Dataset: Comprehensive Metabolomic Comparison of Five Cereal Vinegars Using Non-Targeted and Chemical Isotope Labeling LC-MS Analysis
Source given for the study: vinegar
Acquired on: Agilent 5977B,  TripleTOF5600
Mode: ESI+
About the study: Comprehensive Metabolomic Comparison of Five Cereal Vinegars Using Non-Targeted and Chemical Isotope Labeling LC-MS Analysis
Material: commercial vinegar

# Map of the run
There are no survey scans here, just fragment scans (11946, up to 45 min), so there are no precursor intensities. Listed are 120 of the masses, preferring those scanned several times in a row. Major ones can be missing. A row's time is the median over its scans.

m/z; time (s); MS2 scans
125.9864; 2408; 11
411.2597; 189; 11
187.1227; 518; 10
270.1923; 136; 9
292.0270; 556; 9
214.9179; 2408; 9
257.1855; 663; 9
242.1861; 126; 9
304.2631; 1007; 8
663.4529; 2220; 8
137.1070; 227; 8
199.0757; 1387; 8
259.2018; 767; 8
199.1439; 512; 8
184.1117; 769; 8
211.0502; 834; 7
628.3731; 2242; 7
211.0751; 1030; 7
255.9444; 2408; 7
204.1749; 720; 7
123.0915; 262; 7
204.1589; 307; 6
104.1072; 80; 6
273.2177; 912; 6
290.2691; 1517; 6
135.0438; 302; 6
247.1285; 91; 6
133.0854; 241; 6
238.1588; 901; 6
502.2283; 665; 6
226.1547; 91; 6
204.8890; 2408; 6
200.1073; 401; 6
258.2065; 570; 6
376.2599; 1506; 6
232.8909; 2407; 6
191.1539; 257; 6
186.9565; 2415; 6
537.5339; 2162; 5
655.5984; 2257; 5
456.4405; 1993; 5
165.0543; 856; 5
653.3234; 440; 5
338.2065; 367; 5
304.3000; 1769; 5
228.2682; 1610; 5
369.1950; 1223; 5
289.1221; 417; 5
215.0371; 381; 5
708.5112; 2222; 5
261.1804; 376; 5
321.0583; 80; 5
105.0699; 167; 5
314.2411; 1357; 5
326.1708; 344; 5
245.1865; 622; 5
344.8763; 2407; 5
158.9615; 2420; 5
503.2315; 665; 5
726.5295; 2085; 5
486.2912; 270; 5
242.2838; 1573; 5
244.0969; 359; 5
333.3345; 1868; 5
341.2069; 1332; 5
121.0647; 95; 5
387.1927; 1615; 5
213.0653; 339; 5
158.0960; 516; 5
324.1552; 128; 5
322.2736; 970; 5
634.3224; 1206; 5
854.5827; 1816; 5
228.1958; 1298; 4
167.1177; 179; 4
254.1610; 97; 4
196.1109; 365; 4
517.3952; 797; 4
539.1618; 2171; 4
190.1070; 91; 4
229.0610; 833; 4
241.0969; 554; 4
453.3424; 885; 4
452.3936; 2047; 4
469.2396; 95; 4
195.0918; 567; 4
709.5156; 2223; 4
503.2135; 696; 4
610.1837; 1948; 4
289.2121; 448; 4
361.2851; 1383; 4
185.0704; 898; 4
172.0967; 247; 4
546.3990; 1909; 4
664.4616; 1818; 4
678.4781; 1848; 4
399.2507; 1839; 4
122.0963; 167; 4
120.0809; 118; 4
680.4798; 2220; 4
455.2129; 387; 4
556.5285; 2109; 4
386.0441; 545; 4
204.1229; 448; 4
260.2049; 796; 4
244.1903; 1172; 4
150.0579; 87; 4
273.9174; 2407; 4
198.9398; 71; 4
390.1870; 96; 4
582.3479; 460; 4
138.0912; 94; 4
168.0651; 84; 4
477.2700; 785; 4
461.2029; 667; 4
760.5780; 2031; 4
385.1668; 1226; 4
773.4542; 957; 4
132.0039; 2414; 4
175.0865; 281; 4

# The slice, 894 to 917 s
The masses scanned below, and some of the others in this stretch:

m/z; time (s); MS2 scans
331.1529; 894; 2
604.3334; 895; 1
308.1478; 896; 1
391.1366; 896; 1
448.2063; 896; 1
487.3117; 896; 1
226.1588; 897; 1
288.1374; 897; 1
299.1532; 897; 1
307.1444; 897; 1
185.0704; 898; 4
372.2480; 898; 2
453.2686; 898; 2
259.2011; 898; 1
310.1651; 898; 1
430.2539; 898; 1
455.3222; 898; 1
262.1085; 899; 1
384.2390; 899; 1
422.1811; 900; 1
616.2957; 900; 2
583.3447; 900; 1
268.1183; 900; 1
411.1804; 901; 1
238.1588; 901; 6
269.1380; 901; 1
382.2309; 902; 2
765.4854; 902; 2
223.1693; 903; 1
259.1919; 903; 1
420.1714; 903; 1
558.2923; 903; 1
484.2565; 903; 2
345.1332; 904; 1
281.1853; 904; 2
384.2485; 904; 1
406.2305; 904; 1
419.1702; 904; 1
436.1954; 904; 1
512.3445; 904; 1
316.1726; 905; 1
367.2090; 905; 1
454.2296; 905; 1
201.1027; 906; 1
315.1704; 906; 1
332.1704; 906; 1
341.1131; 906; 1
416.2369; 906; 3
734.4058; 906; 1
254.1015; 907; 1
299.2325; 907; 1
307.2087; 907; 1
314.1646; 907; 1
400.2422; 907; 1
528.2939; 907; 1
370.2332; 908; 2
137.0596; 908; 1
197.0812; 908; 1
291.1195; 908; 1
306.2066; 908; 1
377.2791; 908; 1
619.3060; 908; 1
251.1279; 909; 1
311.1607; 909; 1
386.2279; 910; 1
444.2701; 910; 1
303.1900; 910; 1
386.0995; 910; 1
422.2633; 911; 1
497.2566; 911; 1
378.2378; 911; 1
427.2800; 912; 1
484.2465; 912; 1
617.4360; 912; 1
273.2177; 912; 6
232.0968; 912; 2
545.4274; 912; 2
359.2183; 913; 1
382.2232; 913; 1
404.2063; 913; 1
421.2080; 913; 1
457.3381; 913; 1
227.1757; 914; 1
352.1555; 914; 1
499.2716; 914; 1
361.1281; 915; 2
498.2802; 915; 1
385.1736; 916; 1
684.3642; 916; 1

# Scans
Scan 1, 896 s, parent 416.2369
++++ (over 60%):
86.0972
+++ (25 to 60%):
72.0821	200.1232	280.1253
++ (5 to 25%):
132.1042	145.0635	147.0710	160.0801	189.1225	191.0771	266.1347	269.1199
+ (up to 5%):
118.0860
Small ions: 86.0972 C5H12N+, 72.0821 C4H10N+. No confident formula. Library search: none.

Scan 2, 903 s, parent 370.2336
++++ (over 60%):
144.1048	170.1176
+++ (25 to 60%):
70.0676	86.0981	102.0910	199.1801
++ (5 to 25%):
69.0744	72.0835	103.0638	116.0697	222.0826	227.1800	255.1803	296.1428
Ion formula probably C18H32N3O5+.

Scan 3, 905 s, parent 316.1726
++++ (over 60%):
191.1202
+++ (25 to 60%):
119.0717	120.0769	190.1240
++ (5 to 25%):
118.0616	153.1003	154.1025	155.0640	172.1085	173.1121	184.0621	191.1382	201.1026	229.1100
Ion formula probably C18H23N2O3+. What was isolated is the M+1 isotope of that ion.

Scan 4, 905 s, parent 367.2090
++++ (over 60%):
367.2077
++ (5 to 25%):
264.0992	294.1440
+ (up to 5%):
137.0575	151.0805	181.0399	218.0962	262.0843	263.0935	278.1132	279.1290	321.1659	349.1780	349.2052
C18H32NaO6+; most likely C18H32O6 as [M+Na]+. No structure assigned. Another ion of the same compound would help confirm this.
Annotated peaks: m/z 367.2077 C18H32NaO6+ (precursor) | m/z 321.1659 C16H26NaO5+ | m/z 137.0575 C6H10NaO2+

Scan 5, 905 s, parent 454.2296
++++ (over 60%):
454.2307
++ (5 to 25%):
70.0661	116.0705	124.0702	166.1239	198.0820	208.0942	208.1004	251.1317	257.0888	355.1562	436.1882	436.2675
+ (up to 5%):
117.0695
Small ions: 166.1239 C10H16NO+, 116.0705 C5H10NO2+, 70.0661 C4H8N+. No confident formula. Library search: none.

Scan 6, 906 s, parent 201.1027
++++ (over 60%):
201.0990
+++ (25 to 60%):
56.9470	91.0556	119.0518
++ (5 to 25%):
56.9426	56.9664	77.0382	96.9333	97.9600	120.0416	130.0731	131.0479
Small ions: 91.0556 C7H7+, 77.0382 C6H5+. No confident formula. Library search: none.

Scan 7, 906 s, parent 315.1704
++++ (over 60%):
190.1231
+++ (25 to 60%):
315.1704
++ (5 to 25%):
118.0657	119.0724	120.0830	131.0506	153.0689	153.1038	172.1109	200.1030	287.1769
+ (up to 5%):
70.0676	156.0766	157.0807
C18H23N2O3+; most likely C18H22N2O3 as [M+H]+. No structure assigned.
Annotated peaks: m/z 315.1704 C18H23N2O3+ (precursor) | m/z 287.1769 C17H23N2O2+ | m/z 190.1231 C12H16NO+ | m/z 153.1038 C8H13N2O+ | m/z 131.0506 C9H7O+ | m/z 119.0724 C8H9N+• | m/z 118.0657 C8H8N+

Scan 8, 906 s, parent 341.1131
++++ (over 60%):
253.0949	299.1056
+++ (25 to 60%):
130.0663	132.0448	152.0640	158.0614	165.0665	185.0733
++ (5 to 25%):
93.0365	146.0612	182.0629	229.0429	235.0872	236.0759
Ion formula probably C18H17N2O5+.

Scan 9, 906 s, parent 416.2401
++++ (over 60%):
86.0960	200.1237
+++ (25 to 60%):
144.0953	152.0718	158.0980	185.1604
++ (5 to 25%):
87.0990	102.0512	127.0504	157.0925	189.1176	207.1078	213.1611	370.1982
Losses from the precursor: C2H6O to 370.1982, C8H13NO5 to 213.1611. Small ions: 158.0980 C11H12N+, 152.0718 C8H10NO2+, 86.0960 C5H12N+. No confident formula. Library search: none.

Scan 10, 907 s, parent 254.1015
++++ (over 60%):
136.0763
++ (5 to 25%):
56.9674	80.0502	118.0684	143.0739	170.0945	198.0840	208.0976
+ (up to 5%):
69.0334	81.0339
Losses from the precursor: CH2O2 to 208.0976. Tentative formulas, best first: C12H16NO5+, score 0.88. The first would be C12H15NO5 as [M+H]+. Assuming C12H16NO5+: assigned product ions: 208.0976 C11H14NO3+, 136.0763 C8H10NO+, 80.0502 C5H6N+. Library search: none.

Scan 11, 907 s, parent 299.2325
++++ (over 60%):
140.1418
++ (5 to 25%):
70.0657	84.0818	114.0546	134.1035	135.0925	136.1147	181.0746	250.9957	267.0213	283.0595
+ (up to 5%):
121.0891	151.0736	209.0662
Small ions: 114.0546 C5H8NO2+, 84.0818 C5H10N+, 70.0657 C4H8N+. No confident formula. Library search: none.

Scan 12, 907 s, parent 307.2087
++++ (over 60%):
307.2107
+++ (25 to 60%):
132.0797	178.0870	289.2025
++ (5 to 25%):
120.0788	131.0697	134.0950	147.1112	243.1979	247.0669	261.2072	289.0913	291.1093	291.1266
Ion formula probably C18H28NO3+. What was isolated is the M+1 isotope of that ion.

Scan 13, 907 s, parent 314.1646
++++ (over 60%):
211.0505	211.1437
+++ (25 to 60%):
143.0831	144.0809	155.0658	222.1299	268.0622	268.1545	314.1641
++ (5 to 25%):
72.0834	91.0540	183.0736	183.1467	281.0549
Small ions: 144.0809 C10H10N+, 91.0540 C7H7+. No confident formula. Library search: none.

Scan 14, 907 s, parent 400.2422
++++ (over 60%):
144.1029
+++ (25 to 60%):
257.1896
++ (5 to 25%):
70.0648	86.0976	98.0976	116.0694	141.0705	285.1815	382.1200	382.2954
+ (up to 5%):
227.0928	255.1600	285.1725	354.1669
C19H34N3O6+; most likely C19H33N3O6 as [M+H]+. No structure assigned. Likely class: Carboxylic acids and derivatives.
Annotated peaks: m/z 285.1815 C14H25N2O4+ | m/z 257.1896 C18H25O+ | m/z 255.1600 C14H23O4+ | m/z 144.1029 C7H14NO2+ | m/z 141.0705 C11H9+ | m/z 98.0976 C6H12N+ | m/z 86.0976 C5H12N+ | m/z 70.0648 C4H8N+

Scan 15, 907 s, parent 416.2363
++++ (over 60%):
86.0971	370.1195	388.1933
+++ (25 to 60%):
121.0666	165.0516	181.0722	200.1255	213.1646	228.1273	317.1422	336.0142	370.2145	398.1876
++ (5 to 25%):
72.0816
Small ions: 86.0971 C5H12N+, 72.0816 C4H10N+. No confident formula. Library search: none.

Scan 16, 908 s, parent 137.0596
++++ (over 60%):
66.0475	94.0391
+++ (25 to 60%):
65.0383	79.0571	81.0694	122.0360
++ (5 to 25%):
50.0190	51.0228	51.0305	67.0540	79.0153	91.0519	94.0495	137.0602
Ion formula C8H9O2+; adduct and structure open. Possibly formed in the source.
Annotated peaks: m/z 137.0602 C8H9O2+ (precursor) | m/z 122.0360 C7H6O2+• | m/z 81.0694 C6H9+ | m/z 67.0540 C5H7+ | m/z 65.0383 C5H5+ | m/z 51.0228 C4H3+

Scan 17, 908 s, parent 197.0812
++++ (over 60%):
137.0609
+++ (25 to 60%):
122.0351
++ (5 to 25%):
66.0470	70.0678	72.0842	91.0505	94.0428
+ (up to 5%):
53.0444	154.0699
Ion formula probably C10H13O4+. Another ion of the same compound would help confirm this.
Annotated peaks: m/z 137.0609 C8H9O2+

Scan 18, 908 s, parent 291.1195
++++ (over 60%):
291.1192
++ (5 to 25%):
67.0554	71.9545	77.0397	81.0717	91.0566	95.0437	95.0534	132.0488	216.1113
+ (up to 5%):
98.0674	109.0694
Small ions: 77.0397 C6H5+, 67.0554 C5H7+. No confident formula. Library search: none.

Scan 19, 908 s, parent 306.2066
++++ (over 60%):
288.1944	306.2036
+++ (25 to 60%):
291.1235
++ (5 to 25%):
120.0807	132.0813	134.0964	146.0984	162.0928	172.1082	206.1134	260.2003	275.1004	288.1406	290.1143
Small ions: 134.0964 C9H12N+, 132.0813 C9H10N+, 120.0807 C8H10N+. No confident formula. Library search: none.

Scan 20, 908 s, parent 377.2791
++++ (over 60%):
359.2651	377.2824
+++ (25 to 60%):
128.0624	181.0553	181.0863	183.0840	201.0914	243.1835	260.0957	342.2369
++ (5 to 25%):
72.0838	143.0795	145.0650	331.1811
Ion formula probably C22H37N2O3+.

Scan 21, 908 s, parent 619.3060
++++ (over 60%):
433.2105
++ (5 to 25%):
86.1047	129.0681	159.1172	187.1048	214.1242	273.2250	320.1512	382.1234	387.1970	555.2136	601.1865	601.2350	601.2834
Small ions: 159.1172 C12H15+. No confident formula. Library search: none.

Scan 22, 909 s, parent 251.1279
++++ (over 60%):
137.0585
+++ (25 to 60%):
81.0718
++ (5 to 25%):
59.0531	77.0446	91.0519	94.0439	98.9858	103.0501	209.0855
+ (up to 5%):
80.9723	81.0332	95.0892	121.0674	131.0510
Ion formula probably C14H19O4+. The call may need more than this one scan.

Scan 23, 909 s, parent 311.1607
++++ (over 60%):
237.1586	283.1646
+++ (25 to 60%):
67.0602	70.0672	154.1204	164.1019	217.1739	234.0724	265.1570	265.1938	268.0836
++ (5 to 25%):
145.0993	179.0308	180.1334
Ion formula C18H24NaO3+; adduct and structure open. Another ion of the same compound would help confirm this. Much of the strong signal is not assigned to this ion.

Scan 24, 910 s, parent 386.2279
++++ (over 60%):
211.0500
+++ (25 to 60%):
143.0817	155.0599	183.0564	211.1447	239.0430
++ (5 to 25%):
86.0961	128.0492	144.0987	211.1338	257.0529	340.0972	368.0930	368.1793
Ion formula probably C18H32N3O6+. This scan alone may not settle the call.
Annotated peaks: m/z 211.1447 C11H19N2O2+ | m/z 211.1338 C12H19O3+ | m/z 211.0500 C12H7N2O2+ | m/z 183.0564 C11H7N2O+ | m/z 155.0599 C10H7N2+ | m/z 143.0817 C6H11N2O2+ | m/z 128.0492 C9H6N+ | m/z 86.0961 C5H12N+

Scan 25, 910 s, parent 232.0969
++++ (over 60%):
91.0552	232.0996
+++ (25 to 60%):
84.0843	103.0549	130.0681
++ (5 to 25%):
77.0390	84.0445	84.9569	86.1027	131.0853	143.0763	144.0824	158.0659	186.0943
Losses from the precursor: C5H7NO3 to 103.0549. Small ions: 131.0853 C10H11+, 103.0549 C8H7+, 91.0552 C7H7+, 84.0445 C4H6NO+, 77.0390 C6H5+. No confident formula. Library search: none.

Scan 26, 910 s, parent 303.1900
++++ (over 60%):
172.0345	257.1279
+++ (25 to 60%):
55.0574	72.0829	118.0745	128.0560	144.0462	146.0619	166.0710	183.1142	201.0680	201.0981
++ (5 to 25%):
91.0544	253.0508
Small ions: 91.0544 C7H7+. No confident formula. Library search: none.

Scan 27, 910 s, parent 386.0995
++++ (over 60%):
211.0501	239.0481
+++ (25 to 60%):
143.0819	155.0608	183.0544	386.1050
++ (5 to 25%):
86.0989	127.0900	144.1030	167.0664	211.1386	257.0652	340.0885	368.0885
Losses from the precursor: H2O to 368.0885. Small ions: 144.1030 C7H14NO2+. No confident formula. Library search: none.

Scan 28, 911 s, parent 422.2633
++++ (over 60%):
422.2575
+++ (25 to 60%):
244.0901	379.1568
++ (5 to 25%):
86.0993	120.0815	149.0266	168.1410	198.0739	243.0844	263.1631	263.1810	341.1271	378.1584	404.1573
Small ions: 120.0815 C8H10N+. No confident formula. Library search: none.

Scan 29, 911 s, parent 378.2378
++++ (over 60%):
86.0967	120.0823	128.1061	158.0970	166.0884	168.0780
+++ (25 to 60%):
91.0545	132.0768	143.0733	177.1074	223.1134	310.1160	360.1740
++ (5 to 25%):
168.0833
Small ions: 158.0970 C11H12N+, 91.0545 C7H7+, 86.0967 C5H12N+. No confident formula. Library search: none.

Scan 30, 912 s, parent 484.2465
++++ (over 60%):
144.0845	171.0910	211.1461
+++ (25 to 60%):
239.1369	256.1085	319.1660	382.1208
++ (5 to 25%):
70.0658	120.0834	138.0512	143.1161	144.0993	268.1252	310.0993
Small ions: 70.0658 C4H8N+. Tentative formulas, best first: C23H38N3O6S+, score 0.11. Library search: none.

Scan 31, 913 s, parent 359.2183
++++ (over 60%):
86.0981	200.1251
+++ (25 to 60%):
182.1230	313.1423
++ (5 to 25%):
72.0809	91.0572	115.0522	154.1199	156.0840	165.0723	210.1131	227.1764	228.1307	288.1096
Losses from the precursor: C5H8O4 to 227.1764. Small ions: 72.0809 C4H10N+. No confident formula. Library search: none.

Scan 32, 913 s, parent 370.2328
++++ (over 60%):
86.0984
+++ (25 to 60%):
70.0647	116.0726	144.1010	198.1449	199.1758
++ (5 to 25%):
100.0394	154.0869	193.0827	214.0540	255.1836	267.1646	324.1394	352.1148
Small ions: 100.0394 C4H6NO2+, 70.0647 C4H8N+. No confident formula. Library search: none.

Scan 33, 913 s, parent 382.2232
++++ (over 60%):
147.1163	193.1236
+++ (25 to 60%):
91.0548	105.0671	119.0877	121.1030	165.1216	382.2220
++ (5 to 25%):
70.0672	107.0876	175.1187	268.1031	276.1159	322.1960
Small ions: 91.0548 C7H7+. No confident formula. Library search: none.

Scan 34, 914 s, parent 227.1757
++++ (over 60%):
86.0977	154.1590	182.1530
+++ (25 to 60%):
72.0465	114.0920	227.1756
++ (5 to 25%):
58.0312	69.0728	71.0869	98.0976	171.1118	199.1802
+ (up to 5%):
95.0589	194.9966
Tentatively Cyclo(L-leucyl-leucyl), CC(C)CC1NC(=O)C(CC(C)C)NC1=O or a related isomer (C12H22N2O2, [M+H]+). Likely class: Carboxylic acids and derivatives.
Candidates for C12H22N2O2 [M+H]+, with the chance of each: Cyclo(L-leucyl-leucyl), CC(C)CC1NC(=O)C(CC(C)C)NC1=O (31%) | Cyclo-(Leu-Ile), CCC(C)C1N=C(O)C(CC(C)C)N=C1O (4%) | other (65%)
Annotated peaks: m/z 227.1756 C12H23N2O2+ (precursor) | m/z 199.1802 C11H23N2O+ | m/z 154.1590 C10H20N+ | m/z 114.0920 C6H12NO+ | m/z 98.0976 C6H12N+ | m/z 86.0977 C5H12N+

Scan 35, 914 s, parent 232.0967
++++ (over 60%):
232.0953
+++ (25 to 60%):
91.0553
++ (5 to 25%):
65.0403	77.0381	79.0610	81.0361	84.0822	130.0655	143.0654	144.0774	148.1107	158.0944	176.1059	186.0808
Small ions: 130.0655 C9H8N+, 91.0553 C7H7+. No confident formula. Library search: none.

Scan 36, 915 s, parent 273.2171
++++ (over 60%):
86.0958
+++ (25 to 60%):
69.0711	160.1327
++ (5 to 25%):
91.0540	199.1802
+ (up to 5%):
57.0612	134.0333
C14H29N2O3+; most likely C14H28N2O3 as [M+H]+. No structure assigned. Likely class: Carboxylic acids and derivatives.
Annotated peaks: m/z 199.1802 C11H23N2O+ | m/z 160.1327 C8H18NO2+ | m/z 91.0540 C7H7+ | m/z 86.0958 C5H12N+ | m/z 69.0711 C5H9+

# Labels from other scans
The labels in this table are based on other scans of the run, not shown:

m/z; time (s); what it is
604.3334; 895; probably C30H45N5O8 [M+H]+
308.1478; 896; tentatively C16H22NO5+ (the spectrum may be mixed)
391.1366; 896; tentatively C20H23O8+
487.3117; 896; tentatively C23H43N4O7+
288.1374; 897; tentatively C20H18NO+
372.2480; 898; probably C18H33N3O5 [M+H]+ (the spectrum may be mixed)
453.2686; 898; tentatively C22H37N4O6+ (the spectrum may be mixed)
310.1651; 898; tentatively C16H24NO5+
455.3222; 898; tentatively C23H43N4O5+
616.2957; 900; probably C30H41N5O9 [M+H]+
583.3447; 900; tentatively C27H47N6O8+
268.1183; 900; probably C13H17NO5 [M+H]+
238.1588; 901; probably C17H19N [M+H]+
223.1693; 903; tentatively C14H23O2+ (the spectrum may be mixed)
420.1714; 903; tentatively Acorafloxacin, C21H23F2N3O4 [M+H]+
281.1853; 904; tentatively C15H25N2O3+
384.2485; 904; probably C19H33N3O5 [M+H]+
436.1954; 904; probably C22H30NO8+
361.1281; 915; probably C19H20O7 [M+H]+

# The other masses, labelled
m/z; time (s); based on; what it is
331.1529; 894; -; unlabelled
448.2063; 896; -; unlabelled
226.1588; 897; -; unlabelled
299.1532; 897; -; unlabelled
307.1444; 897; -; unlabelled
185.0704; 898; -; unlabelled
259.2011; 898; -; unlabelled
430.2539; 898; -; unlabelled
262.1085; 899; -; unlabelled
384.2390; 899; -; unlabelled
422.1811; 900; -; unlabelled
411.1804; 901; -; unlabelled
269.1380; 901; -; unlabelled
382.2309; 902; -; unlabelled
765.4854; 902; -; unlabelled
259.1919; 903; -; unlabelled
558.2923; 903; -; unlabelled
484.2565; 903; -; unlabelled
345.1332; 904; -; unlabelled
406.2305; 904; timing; probably [M+Na]+ of the molecule that gives 384.2485 (C19H33N3O5)
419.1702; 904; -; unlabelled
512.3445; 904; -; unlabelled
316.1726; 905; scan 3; perhaps an isotope peak of C18H23N2O3+
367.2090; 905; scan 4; probably C18H32O6 [M+Na]+
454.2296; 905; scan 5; unlabelled
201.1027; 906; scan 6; unlabelled
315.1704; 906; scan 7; probably C18H22N2O3 [M+H]+
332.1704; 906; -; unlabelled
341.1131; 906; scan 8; tentatively C18H17N2O5+
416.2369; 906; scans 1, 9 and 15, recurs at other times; unlabelled (perhaps background, or a peak's tail)
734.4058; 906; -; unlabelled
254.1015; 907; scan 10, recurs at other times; unlabelled (perhaps background, or a peak's tail)
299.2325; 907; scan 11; unlabelled
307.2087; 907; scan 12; perhaps an isotope peak of C18H28NO3+
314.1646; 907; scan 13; unlabelled
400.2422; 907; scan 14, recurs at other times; probably C19H33N3O6 [M+H]+ (perhaps background, or a peak's tail)
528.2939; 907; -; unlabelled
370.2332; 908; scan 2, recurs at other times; tentatively C18H32N3O5+ (perhaps background, or a peak's tail)
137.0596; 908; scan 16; probably C8H9O2+
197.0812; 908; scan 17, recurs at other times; tentatively C10H13O4+ (perhaps background, or a peak's tail)
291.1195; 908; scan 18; unlabelled
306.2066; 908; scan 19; unlabelled
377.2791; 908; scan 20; tentatively C22H37N2O3+
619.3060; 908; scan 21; unlabelled
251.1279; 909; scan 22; tentatively C14H19O4+
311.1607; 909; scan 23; probably C18H24NaO3+ (the spectrum may be mixed)
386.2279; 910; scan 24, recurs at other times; tentatively C18H32N3O6+ (perhaps background, or a peak's tail)
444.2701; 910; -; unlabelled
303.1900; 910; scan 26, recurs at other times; unlabelled (perhaps background, or a peak's tail)
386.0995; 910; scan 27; unlabelled
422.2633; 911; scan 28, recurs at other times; unlabelled (perhaps background, or a peak's tail)
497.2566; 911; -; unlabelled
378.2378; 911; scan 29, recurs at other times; unlabelled (perhaps background, or a peak's tail)
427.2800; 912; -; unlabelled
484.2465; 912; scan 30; unlabelled
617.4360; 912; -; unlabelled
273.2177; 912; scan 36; probably C14H28N2O3 [M+H]+
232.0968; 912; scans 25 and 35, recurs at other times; unlabelled (perhaps background, or a peak's tail)
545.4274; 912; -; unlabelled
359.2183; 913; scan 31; unlabelled
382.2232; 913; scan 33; unlabelled
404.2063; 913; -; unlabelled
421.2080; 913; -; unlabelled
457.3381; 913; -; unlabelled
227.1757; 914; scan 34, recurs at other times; tentatively Cyclo(L-leucyl-leucyl) or an isomer, C12H22N2O2 [M+H]+ (perhaps background, or a peak's tail)
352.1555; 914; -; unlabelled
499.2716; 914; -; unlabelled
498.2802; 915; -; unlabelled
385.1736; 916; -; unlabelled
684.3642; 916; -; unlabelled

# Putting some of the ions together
- At 904 s, 2 masses probably come from one molecule, C19H33N3O5: 384.2485 [M+H]+ and 406.2305 [M+Na]+.